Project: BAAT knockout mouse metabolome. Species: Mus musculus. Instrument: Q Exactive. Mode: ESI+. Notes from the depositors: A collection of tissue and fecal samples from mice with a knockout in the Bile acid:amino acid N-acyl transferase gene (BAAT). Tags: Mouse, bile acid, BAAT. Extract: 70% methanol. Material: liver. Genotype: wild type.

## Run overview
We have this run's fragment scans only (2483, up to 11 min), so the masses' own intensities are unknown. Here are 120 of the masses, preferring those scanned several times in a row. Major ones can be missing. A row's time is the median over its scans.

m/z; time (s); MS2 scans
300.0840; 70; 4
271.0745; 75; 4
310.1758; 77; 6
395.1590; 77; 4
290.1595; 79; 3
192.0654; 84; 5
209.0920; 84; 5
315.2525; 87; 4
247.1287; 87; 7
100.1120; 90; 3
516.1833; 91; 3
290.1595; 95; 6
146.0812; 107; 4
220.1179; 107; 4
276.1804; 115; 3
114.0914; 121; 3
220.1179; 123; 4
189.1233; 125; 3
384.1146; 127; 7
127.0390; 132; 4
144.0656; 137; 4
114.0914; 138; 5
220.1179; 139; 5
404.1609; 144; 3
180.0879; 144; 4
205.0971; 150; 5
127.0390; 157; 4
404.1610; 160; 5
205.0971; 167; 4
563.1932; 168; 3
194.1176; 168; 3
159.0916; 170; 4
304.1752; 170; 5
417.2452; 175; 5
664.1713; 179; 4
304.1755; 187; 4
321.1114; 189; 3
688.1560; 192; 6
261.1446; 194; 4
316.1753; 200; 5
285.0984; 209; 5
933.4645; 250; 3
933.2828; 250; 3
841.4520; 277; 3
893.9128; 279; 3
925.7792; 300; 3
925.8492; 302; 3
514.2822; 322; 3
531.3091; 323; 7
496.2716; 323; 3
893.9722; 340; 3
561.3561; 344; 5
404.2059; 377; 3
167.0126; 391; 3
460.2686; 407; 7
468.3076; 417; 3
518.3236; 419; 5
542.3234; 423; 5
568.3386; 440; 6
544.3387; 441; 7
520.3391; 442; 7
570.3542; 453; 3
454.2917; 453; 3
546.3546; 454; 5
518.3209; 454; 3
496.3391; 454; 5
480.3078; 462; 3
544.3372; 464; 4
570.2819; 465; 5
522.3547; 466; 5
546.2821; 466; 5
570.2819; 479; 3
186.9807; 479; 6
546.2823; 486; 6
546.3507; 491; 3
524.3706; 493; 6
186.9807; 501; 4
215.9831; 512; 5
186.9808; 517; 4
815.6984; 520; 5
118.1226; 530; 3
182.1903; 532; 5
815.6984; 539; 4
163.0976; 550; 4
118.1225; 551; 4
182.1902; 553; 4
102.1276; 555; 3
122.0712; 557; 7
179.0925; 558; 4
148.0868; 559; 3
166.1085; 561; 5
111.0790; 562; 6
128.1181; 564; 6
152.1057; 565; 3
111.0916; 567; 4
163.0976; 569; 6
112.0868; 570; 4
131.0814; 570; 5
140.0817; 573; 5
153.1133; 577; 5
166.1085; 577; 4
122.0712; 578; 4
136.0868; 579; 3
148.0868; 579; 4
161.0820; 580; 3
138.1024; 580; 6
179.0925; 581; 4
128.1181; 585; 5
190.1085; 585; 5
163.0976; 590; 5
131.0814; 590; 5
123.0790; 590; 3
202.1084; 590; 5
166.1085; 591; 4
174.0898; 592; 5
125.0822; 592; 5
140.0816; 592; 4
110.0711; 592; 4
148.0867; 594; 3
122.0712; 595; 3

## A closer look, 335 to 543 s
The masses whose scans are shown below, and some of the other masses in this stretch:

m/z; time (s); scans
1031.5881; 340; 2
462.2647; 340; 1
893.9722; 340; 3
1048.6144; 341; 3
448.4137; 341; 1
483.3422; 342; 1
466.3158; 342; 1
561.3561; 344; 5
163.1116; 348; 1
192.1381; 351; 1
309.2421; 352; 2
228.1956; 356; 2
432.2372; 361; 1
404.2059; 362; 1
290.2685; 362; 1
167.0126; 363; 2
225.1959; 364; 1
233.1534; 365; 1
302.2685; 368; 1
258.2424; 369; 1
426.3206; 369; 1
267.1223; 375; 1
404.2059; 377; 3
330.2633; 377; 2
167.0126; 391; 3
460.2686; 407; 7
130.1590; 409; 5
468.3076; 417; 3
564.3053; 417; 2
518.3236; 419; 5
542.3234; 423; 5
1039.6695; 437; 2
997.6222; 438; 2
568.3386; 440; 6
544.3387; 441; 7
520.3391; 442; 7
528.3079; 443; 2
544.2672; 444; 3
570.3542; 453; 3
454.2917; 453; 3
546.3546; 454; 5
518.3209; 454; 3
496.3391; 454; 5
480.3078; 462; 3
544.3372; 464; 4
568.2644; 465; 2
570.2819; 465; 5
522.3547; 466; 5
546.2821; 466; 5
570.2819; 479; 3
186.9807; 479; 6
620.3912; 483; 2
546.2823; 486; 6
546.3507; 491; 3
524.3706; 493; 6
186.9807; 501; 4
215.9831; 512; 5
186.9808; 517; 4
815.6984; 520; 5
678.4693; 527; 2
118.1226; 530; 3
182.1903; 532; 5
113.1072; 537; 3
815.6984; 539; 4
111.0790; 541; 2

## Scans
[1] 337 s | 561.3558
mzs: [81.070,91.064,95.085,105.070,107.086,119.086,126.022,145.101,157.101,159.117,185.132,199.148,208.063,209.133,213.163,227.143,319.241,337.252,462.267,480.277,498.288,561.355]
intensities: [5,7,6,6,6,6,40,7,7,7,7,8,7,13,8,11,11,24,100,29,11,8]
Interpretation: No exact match. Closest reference: Taurocholic acid, CC(CCC(=O)NCCS(=O)(=O)O)C1CCC2C3C(O)CC4CC(O)CCC4(C)C3CC(O)C12C ([M+NH4]+ 533.3255), shifted by +28.0313 (+C2H4). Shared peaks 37, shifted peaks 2. Formula C28H49NO7S, [M+NH4]+. The scaffold is a hypothesis.
Peak assignments:
561.355 = C28H53N2O7S+ (precursor)
498.288 = C26H44NO6S+
480.277 = C26H42NO5S+
462.267 = C26H40NO4S+
337.252 = C16H37N2O3S+
319.241 = C16H35N2O2S+
227.143 = C16H19O+
213.163 = C16H21+
208.063 = C7H14NO4S+
199.148 = C15H19+
185.132 = C14H17+
159.117 = C12H15+
157.101 = C12H13+
145.101 = C11H13+
126.022 = C2H8NO3S+
119.086 = C9H11+
107.086 = C8H11+
105.070 = C8H9+
95.085 = C7H11+
81.070 = C6H9+

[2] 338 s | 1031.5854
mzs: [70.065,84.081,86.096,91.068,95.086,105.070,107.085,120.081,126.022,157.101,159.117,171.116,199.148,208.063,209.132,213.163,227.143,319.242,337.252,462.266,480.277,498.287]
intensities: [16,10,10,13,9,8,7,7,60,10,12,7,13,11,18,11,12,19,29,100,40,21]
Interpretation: The ion is C52H91N2O14S2+. (p = 1.00).
Peak assignments:
480.277 = C26H42NO5S+
462.266 = C26H40NO4S+
227.143 = C16H19O+
213.163 = C16H21+
199.148 = C15H19+
171.116 = C13H15+
159.117 = C12H15+
157.101 = C12H13+
126.022 = C2H8NO3S+
120.081 = C8H10N+
107.085 = C8H11+
105.070 = C8H9+
95.086 = C7H11+
86.096 = C5H12N+
84.081 = C5H10N+
70.065 = C4H8N+

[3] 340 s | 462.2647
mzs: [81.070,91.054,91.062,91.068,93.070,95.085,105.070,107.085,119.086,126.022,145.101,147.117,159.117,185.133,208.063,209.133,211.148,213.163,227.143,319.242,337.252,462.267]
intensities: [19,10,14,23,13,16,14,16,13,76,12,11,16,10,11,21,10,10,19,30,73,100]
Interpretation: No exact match. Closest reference: (((7a,12b)-7,12-dihydroxy-24-oxocholan-24-yl)amino)ethanesulfonic acid, CC(CCC(=O)NCCS(=O)(=O)O)C1CCC2C3C(O)CC4CCCCC4(C)C3CC(O)C12C ([M+H-2H2O]+ 464.2829), shifted by -2.0157 (-H2). 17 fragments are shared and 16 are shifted. Ion formula C26H40NO4S+. The scaffold is a hypothesis.
Peak assignments:
462.267 = C26H40NO4S+ (precursor)
337.252 = C24H33O+
319.242 = C24H31+
227.143 = C16H19O+
213.163 = C16H21+
211.148 = C16H19+
209.133 = C16H17+
208.063 = C7H14NO4S+
185.133 = C14H17+
159.117 = C12H15+
147.117 = C11H15+
145.101 = C11H13+
126.022 = C2H8NO3S+
119.086 = C9H11+
107.085 = C8H11+
105.070 = C8H9+
95.085 = C7H11+
93.070 = C7H9+
91.054 = C7H7+
81.070 = C6H9+

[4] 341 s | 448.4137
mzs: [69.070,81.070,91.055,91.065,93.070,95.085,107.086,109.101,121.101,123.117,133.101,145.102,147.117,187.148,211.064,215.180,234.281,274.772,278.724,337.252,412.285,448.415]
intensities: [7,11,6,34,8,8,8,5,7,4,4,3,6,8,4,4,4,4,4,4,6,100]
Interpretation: Small ions: 133.101 C10H13+, 123.117 C9H15+, 121.101 C9H13+, 109.101 C8H13+, 107.086 C8H11+, 95.085 C7H11+, 93.070 C7H9+, 91.055 C7H7+, 81.070 C6H9+, 69.070 C5H9+. Commonly read as 91.055 (benzyl or tropylium), though other structures fit.

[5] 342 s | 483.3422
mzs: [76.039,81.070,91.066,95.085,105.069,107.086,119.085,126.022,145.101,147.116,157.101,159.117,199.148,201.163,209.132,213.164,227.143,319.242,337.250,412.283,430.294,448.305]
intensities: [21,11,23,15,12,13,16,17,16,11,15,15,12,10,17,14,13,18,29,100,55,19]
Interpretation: glycocholic acid, CC(CCC(=O)NCC(=O)O)C1CCC2C3C(O)CC4CC(O)CCC4(C)C3CC(O)C12C or a close isomer (C26H43NO6, [M+NH4]+). (p = 0.98).
Structure candidates for C26H43NO6 [M+NH4]+, most likely first:
glycocholic acid, CC(CCC(=O)NCC(=O)O)C1CCC2C3C(O)CC4CC(O)CCC4(C)C3CC(O)C12C (0.48)
CC(CCC(=O)NCC(=O)O)C1CCC2C3CC(O)C4C(O)CCCC4(C)C3CC(O)C12C (0.05)
CC(CCC(=O)NCC(=O)O)C1CCC2C3CC(O)C4CC(O)CCC4(C)C3CC(O)C12C (0.04)
glycohyocholic acid, CC(CCC(=O)NCC(=O)O)C1CCC2C3C(O)C(O)C4CC(O)CCC4(C)C3CCC12C (0.04)
none of these (0.39)
Peak assignments:
448.305 = C26H42NO5+ loss of H2O + NH3
430.294 = C26H40NO4+ loss of 2 H2O + NH3
412.283 = C26H38NO3+
319.242 = C24H31+
227.143 = C16H19O+
213.164 = C16H21+
209.132 = C16H17+
201.163 = C15H21+
199.148 = C15H19+
159.117 = C12H15+
157.101 = C12H13+
147.116 = C11H15+
145.101 = C11H13+
119.085 = C9H11+
107.086 = C8H11+
105.069 = C8H9+
95.085 = C7H11+
81.070 = C6H9+
76.039 = C2H6NO2+

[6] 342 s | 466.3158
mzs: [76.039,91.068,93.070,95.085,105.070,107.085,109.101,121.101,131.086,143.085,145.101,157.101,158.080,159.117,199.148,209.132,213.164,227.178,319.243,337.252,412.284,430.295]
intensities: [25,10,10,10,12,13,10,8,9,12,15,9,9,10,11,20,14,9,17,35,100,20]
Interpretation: Elutes with scan 5, and together they fit one molecule, C26H43NO6, as [M+NH4]+ there and [M+H]+ here. Level 2: glycocholic acid | C26H43NO6 | [M+H]+ | O=C(O)CNC(=O)CCC(C)C1CCC2C3C(O)CC4CC(O)CCC4(C)C3CC(O)C12C.
Peak assignments:
430.295 = C26H40NO4+ loss of 2 H2O
412.284 = C26H38NO3+ loss of 3 H2O
337.252 = C24H33O+
319.243 = C24H31+
213.164 = C16H21+
209.132 = C16H17+
199.148 = C15H19+
159.117 = C12H15+
157.101 = C12H13+
145.101 = C11H13+
143.085 = C11H11+
131.086 = C10H11+
121.101 = C9H13+
109.101 = C8H13+
107.085 = C8H11+
105.070 = C8H9+
95.085 = C7H11+
93.070 = C7H9+
76.039 = C2H6NO2+

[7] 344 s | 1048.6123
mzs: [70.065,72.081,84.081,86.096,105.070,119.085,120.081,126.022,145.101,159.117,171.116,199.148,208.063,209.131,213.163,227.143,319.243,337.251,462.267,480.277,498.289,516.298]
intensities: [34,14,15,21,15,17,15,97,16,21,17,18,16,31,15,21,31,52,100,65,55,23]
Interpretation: The ion is C52H94N3O14S2+. This ion alone may not settle the call. (p = 0.92).
Peak assignments:
480.277 = C26H42NO5S+
462.267 = C26H40NO4S+
227.143 = C16H19O+
213.163 = C16H21+
199.148 = C15H19+
171.116 = C13H15+
159.117 = C12H15+
145.101 = C11H13+
126.022 = C2H8NO3S+
120.081 = C8H10N+
119.085 = C9H11+
105.070 = C8H9+
86.096 = C5H12N+
84.081 = C5H10N+
72.081 = C4H10N+
70.065 = C4H8N+

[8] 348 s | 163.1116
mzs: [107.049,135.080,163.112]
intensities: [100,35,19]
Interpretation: The ion is C11H15O+. (p = 1.00).
Peak assignments:
163.112 = C11H15O+ (precursor)
135.080 = C9H11O+ loss of C2H4
107.049 = C7H7O+ loss of C4H8

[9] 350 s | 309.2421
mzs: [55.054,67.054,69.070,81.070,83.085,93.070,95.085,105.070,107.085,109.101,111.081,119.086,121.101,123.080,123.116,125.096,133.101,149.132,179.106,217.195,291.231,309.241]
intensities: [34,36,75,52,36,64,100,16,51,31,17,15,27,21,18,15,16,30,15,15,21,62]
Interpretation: The ion is C19H33O3+. (p = 1.00).
Peak assignments:
309.241 = C19H33O3+ (precursor)
291.231 = C19H31O2+ loss of H2O
217.195 = C16H25+ loss of C3H8O3
179.106 = C11H15O2+
149.132 = C11H17+
133.101 = C10H13+
125.096 = C8H13O+
123.116 = C9H15+
123.080 = C8H11O+
121.101 = C9H13+
119.086 = C9H11+
111.081 = C7H11O+
109.101 = C8H13+
107.085 = C8H11+
105.070 = C8H9+
95.085 = C7H11+
93.070 = C7H9+
83.085 = C6H11+
81.070 = C6H9+
69.070 = C5H9+
67.054 = C5H7+
55.054 = C4H7+

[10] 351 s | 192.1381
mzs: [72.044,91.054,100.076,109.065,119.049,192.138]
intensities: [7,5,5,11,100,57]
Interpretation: DEET, C12H17NO, [M+H]+, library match (level 2). SMILES CCN(CC)C(=O)c1cccc(C)c1.
Peak assignments:
192.138 = C12H18NO+ (precursor)
119.049 = C8H7O+ from *C(=O)c1cccc(C)c1
109.065 = C7H9O+ loss of C5H9N
100.076 = C5H10NO+ from *C(=O)N(CC)CC
91.054 = C7H7+ from *c1cccc(C)c1
72.044 = C3H6NO+

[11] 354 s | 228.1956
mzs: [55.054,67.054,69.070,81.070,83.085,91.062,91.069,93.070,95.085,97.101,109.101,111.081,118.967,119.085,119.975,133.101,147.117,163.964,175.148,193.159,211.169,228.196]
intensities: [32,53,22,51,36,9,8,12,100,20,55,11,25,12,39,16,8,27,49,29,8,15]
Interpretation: The ion is C13H26NO2+. (p = 0.99).
Peak assignments:
228.196 = C13H26NO2+ (precursor)
211.169 = C13H23O2+ loss of NH3
193.159 = C13H21O+ loss of H2O + NH3
175.148 = C13H19+ loss of 2 H2O + NH3
147.117 = C11H15+
133.101 = C10H13+
119.085 = C9H11+
111.081 = C7H11O+
109.101 = C8H13+
97.101 = C7H13+
95.085 = C7H11+
93.070 = C7H9+
83.085 = C6H11+
81.070 = C6H9+
69.070 = C5H9+
67.054 = C5H7+
55.054 = C4H7+

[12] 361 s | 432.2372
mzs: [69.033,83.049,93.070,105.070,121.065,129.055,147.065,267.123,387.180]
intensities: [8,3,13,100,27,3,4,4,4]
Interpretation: Tentative composition C24H34NO6+. (p = 0.85).
Peak assignments:
387.180 = C22H27O6+ loss of C2H7N
267.123 = C14H19O5+
121.065 = C8H9O+
105.070 = C8H9+
93.070 = C7H9+
69.033 = C4H5O+

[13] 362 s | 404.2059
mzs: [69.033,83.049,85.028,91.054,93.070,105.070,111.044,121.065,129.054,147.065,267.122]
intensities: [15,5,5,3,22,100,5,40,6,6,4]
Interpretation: Ion C22H30NO6+, likely [M+NH4]+ of C22H26O6; structure open. (p = 0.97).
Structure candidates for C22H26O6 [M+NH4]+, most likely first:
Cc1ccc(C2OC3COC(c4ccc(C)cc4)OC3C(C(O)CO)O2)cc1 (0.47)
Cc1ccc(C2OCC(C(O)C(O)C3COC(c4ccc(C)cc4)O3)O2)cc1 (0.09)
Cc1ccccc1C1OC2COC(c3ccccc3C)OC2C(C(O)CO)O1 (0.04)
Cc1ccc(C2OCC(C3OC(c4ccc(C)cc4)OC3C(O)CO)O2)cc1 (0.03)
none of these (0.37)
Peak assignments:
147.065 = C6H11O4+
129.054 = C6H9O3+
121.065 = C8H9O+
111.044 = C6H7O2+
105.070 = C8H9+
93.070 = C7H9+
85.028 = C4H5O2+
83.049 = C5H7O+
69.033 = C4H5O+

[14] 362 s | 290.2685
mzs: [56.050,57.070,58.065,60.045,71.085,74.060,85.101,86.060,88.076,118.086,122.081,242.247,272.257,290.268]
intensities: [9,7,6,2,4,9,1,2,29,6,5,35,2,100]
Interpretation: The ion is C16H36NO3+. (p = 0.99). Likely class: Organonitrogen compounds.
Peak assignments:
290.268 = C16H36NO3+ (precursor)
242.247 = C15H32NO+ loss of CH4O2
122.081 = C4H12NO3+
118.086 = C5H12NO2+
88.076 = C4H10NO+
86.060 = C4H8NO+
74.060 = C3H8NO+
71.085 = C5H11+
60.045 = C2H6NO+
58.065 = C3H8N+
57.070 = C4H9+
56.050 = C3H6N+

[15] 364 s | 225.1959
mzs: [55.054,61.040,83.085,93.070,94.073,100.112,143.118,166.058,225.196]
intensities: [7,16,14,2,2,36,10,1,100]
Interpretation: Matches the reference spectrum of Dicyclohexylurea. Formula C13H24N2O, ion [M+H]+, structure O=C(NC1CCCCC1)NC1CCCCC1.
Peak assignments:
225.196 = C13H25N2O+ (precursor)
143.118 = C7H15N2O+ from *NC(=O)NC1CCCCC1
100.112 = C6H14N+ from *NC1CCCCC1
83.085 = C6H11+ from *C1CCCCC1
55.054 = C4H7+

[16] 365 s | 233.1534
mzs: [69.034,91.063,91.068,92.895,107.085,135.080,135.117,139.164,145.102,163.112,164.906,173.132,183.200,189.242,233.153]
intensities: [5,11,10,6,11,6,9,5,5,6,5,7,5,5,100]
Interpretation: The ion is C15H21O2+. (p = 0.97).
Structure candidates for C15H20O2 [M+H]+, most likely first:
COC(=O)C12C3C=CC(C3)C1C1CC2CC1C (0.08)
COC(=O)C1(C)CC2CC1C1C3C=CC(C3)C21 (0.06)
CC12CCC(C(=CC(=O)C3CC3)C1=O)C2(C)C (0.04)
none of these (0.82)
Peak assignments:
233.153 = C15H21O2+ (precursor)
173.132 = C13H17+ loss of C2H4O2
163.112 = C11H15O+ loss of C4H6O
145.102 = C11H13+ loss of C4H8O2
135.117 = C10H15+ loss of C5H6O2
135.080 = C9H11O+ loss of C6H10O
107.085 = C8H11+
69.034 = C4H5O+

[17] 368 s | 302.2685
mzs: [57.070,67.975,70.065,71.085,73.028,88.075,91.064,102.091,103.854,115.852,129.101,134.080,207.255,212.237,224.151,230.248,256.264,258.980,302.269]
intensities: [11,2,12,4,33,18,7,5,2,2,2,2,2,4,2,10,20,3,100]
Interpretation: Ion C17H36NO3+, likely [M+H]+ of C17H35NO3; structure open. (p = 0.75).
Peak assignments:
302.269 = C17H36NO3+ (precursor)
256.264 = C16H34NO+ loss of CH2O2
230.248 = C14H32NO+ loss of C3H4O2
212.237 = C14H30N+ loss of C3H6O3
134.080 = C5H12NO3+
102.091 = C5H12NO+
88.075 = C4H10NO+
73.028 = C3H5O2+
71.085 = C5H11+
70.065 = C4H8N+
57.070 = C4H9+

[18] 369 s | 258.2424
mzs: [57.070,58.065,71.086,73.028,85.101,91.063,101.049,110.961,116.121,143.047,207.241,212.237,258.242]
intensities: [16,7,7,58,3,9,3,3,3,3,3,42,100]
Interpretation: Ion C15H32NO2+, likely [M+H]+ of C15H31NO2; structure open. (p = 0.84).
Peak assignments:
258.242 = C15H32NO2+ (precursor)
212.237 = C14H30N+ loss of CH2O2
85.101 = C6H13+
73.028 = C3H5O2+
71.086 = C5H11+
58.065 = C3H8N+
57.070 = C4H9+

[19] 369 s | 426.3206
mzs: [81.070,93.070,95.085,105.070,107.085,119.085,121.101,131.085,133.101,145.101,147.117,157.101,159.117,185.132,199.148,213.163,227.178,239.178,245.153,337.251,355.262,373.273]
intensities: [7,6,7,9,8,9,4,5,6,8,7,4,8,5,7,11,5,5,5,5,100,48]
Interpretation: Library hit: cholic acid; C24H40O5; [M+NH4]+; CC(CCC(=O)O)C1CCC2C3C(O)CC4CC(O)CCC4(C)C3CC(O)C12C.
Peak assignments:
373.273 = C24H37O3+ loss of 2 H2O + NH3
355.262 = C24H35O2+
337.251 = C24H33O+
227.178 = C17H23+
213.163 = C16H21+
199.148 = C15H19+
185.132 = C14H17+
159.117 = C12H15+
157.101 = C12H13+
147.117 = C11H15+
145.101 = C11H13+
133.101 = C10H13+
131.085 = C10H11+
121.101 = C9H13+
119.085 = C9H11+
107.085 = C8H11+
105.070 = C8H9+
95.085 = C7H11+
93.070 = C7H9+
81.070 = C6H9+

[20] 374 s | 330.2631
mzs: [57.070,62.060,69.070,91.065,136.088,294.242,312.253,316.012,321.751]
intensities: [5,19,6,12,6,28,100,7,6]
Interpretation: Ion C18H36NO4+, likely [M+H]+ of C18H35NO4; structure open. (p = 0.93).
Structure candidates for C18H35NO4 [M+H]+, most likely first:
O=C(O)CCCCCCCCCCCCCCC(=O)NCCO (in silico) (0.14)
CC(C)CCCCCCCCCC(CC(=O)NCCO)C(=O)O (0.05)
none of these (0.81)
Peak assignments:
312.253 = C18H34NO3+ loss of H2O
294.242 = C18H32NO2+ loss of 2 H2O
69.070 = C5H9+
62.060 = C2H8NO+
57.070 = C4H9+

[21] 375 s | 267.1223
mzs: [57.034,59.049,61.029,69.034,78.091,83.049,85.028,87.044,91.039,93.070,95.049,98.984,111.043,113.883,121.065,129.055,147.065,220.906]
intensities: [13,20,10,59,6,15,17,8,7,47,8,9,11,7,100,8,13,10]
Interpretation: The ion is C14H19O5+. (p = 1.00).
Peak assignments:
147.065 = C6H11O4+
129.055 = C6H9O3+
121.065 = C8H9O+
111.043 = C6H7O2+
95.049 = C6H7O+
93.070 = C7H9+
91.039 = C3H7O3+
87.044 = C4H7O2+
85.028 = C4H5O2+
83.049 = C5H7O+
69.034 = C4H5O+
61.029 = C2H5O2+
59.049 = C3H7O+
57.034 = C3H5O+

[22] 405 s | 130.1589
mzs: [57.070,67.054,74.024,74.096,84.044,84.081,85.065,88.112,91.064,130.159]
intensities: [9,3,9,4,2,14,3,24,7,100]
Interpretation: The ion is C8H20N+. (p = 0.98). Likely class: Organonitrogen compounds. Possibly formed in the source.
Peak assignments:
130.159 = C8H20N+ (precursor)
88.112 = C5H14N+ loss of C3H6
74.096 = C4H12N+ loss of C4H8
57.070 = C4H9+ loss of C4H11N

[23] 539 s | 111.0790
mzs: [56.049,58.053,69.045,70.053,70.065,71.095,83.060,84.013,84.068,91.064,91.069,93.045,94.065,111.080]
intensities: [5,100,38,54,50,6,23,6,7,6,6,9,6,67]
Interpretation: Small ions: 83.060 C4H7N2+, 70.065 C4H8N+, 69.045 C3H5N2+, 56.049 C3H6N+. Commonly read as 70.065 (proline immonium), though other structures fit.

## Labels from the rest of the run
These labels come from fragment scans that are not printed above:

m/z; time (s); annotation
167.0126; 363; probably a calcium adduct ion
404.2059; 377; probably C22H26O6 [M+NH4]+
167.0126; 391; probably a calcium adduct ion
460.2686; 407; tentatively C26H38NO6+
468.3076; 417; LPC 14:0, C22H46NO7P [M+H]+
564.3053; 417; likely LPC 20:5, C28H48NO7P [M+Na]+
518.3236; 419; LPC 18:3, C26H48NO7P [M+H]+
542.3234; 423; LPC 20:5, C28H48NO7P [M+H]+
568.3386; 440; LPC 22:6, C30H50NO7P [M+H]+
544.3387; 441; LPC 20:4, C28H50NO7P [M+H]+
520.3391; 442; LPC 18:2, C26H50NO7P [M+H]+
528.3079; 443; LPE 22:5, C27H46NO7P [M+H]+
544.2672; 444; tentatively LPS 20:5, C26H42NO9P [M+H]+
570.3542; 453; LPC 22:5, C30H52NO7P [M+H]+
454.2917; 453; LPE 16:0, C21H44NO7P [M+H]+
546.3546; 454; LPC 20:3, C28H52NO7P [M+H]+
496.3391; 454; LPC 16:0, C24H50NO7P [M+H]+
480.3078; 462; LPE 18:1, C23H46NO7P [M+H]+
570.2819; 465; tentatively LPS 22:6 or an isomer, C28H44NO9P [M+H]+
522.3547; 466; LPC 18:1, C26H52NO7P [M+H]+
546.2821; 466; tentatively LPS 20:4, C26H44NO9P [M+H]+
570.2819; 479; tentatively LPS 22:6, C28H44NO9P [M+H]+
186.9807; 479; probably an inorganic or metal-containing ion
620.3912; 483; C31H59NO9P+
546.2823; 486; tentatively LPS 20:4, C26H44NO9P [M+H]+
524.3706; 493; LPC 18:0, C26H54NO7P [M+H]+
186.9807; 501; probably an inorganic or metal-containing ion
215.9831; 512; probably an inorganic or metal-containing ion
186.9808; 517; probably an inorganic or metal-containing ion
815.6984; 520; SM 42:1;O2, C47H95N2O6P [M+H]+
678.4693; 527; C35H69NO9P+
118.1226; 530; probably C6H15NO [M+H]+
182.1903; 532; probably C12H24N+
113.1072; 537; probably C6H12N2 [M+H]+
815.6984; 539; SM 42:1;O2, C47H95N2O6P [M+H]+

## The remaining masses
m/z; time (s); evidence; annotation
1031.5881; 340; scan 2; C52H91N2O14S2+
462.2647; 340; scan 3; C26H40NO4S+
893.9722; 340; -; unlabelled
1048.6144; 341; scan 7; probably C52H94N3O14S2+
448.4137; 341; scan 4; unlabelled
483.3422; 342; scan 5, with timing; probably [M+NH4]+ of the molecule that gives 466.3158 (putatively glycocholic acid)
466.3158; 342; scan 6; putatively glycocholic acid, C26H43NO6 [M+H]+
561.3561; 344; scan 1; probably C28H49NO7S [M+NH4]+
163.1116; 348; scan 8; C11H15O+
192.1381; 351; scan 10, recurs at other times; putatively DEET, C12H17NO [M+H]+ (perhaps background, or a peak's tail)
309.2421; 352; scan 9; C19H33O3+
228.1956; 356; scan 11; C13H26NO2+
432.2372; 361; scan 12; tentatively C24H34NO6+
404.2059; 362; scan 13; probably C22H26O6 [M+NH4]+
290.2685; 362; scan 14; C16H36NO3+
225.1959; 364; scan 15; putatively Dicyclohexylurea, C13H24N2O [M+H]+, usually a lab contaminant
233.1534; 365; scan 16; C15H21O2+
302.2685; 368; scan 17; probably C17H35NO3 [M+H]+
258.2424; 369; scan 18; probably C15H31NO2 [M+H]+
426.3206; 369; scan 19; putatively cholic acid, C24H40O5 [M+NH4]+
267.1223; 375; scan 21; C14H19O5+
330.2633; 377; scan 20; probably C18H35NO4 [M+H]+
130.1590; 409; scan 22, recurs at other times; C8H20N+ (perhaps background, or a peak's tail)
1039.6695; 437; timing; probably [2M+H]+ of the molecule that gives 520.3391 (LPC 18:2)
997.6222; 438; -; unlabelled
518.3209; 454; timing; probably [M+Na]+ of the molecule that gives 496.3391 (LPC 16:0)
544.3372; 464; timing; probably [M+Na]+ of the molecule that gives 522.3547 (LPC 18:1)
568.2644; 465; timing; probably [M+Na]+ of the molecule that gives 546.2821 (tentatively LPS 20:4)
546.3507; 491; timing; probably [M+Na]+ of the molecule that gives 524.3706 (LPC 18:0)
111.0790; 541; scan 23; unlabelled

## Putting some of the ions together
- At 342 s, 2 masses probably come from one molecule, putatively glycocholic acid (C26H43NO6): 466.3158 [M+H]+ and 483.3422 [M+NH4]+.
- At 442 s, 2 masses probably come from one molecule, LPC 18:2 (C26H50NO7P): 520.3391 [M+H]+ and 1039.6695 [2M+H]+.
- At 454 s, 2 masses probably come from one molecule, LPC 16:0 (C24H50NO7P): 496.3391 [M+H]+ and 518.3209 [M+Na]+.
- At 466 s, 2 masses probably come from one molecule, LPC 18:1 (C26H52NO7P): 522.3547 [M+H]+ and 544.3372 [M+Na]+.
- At 466 s, 2 masses probably come from one molecule, tentatively LPS 20:4 (C26H44NO9P): 546.2821 [M+H]+ and 568.2644 [M+Na]+.
- At 493 s, 2 masses probably come from one molecule, LPC 18:0 (C26H54NO7P): 524.3706 [M+H]+ and 546.3507 [M+Na]+.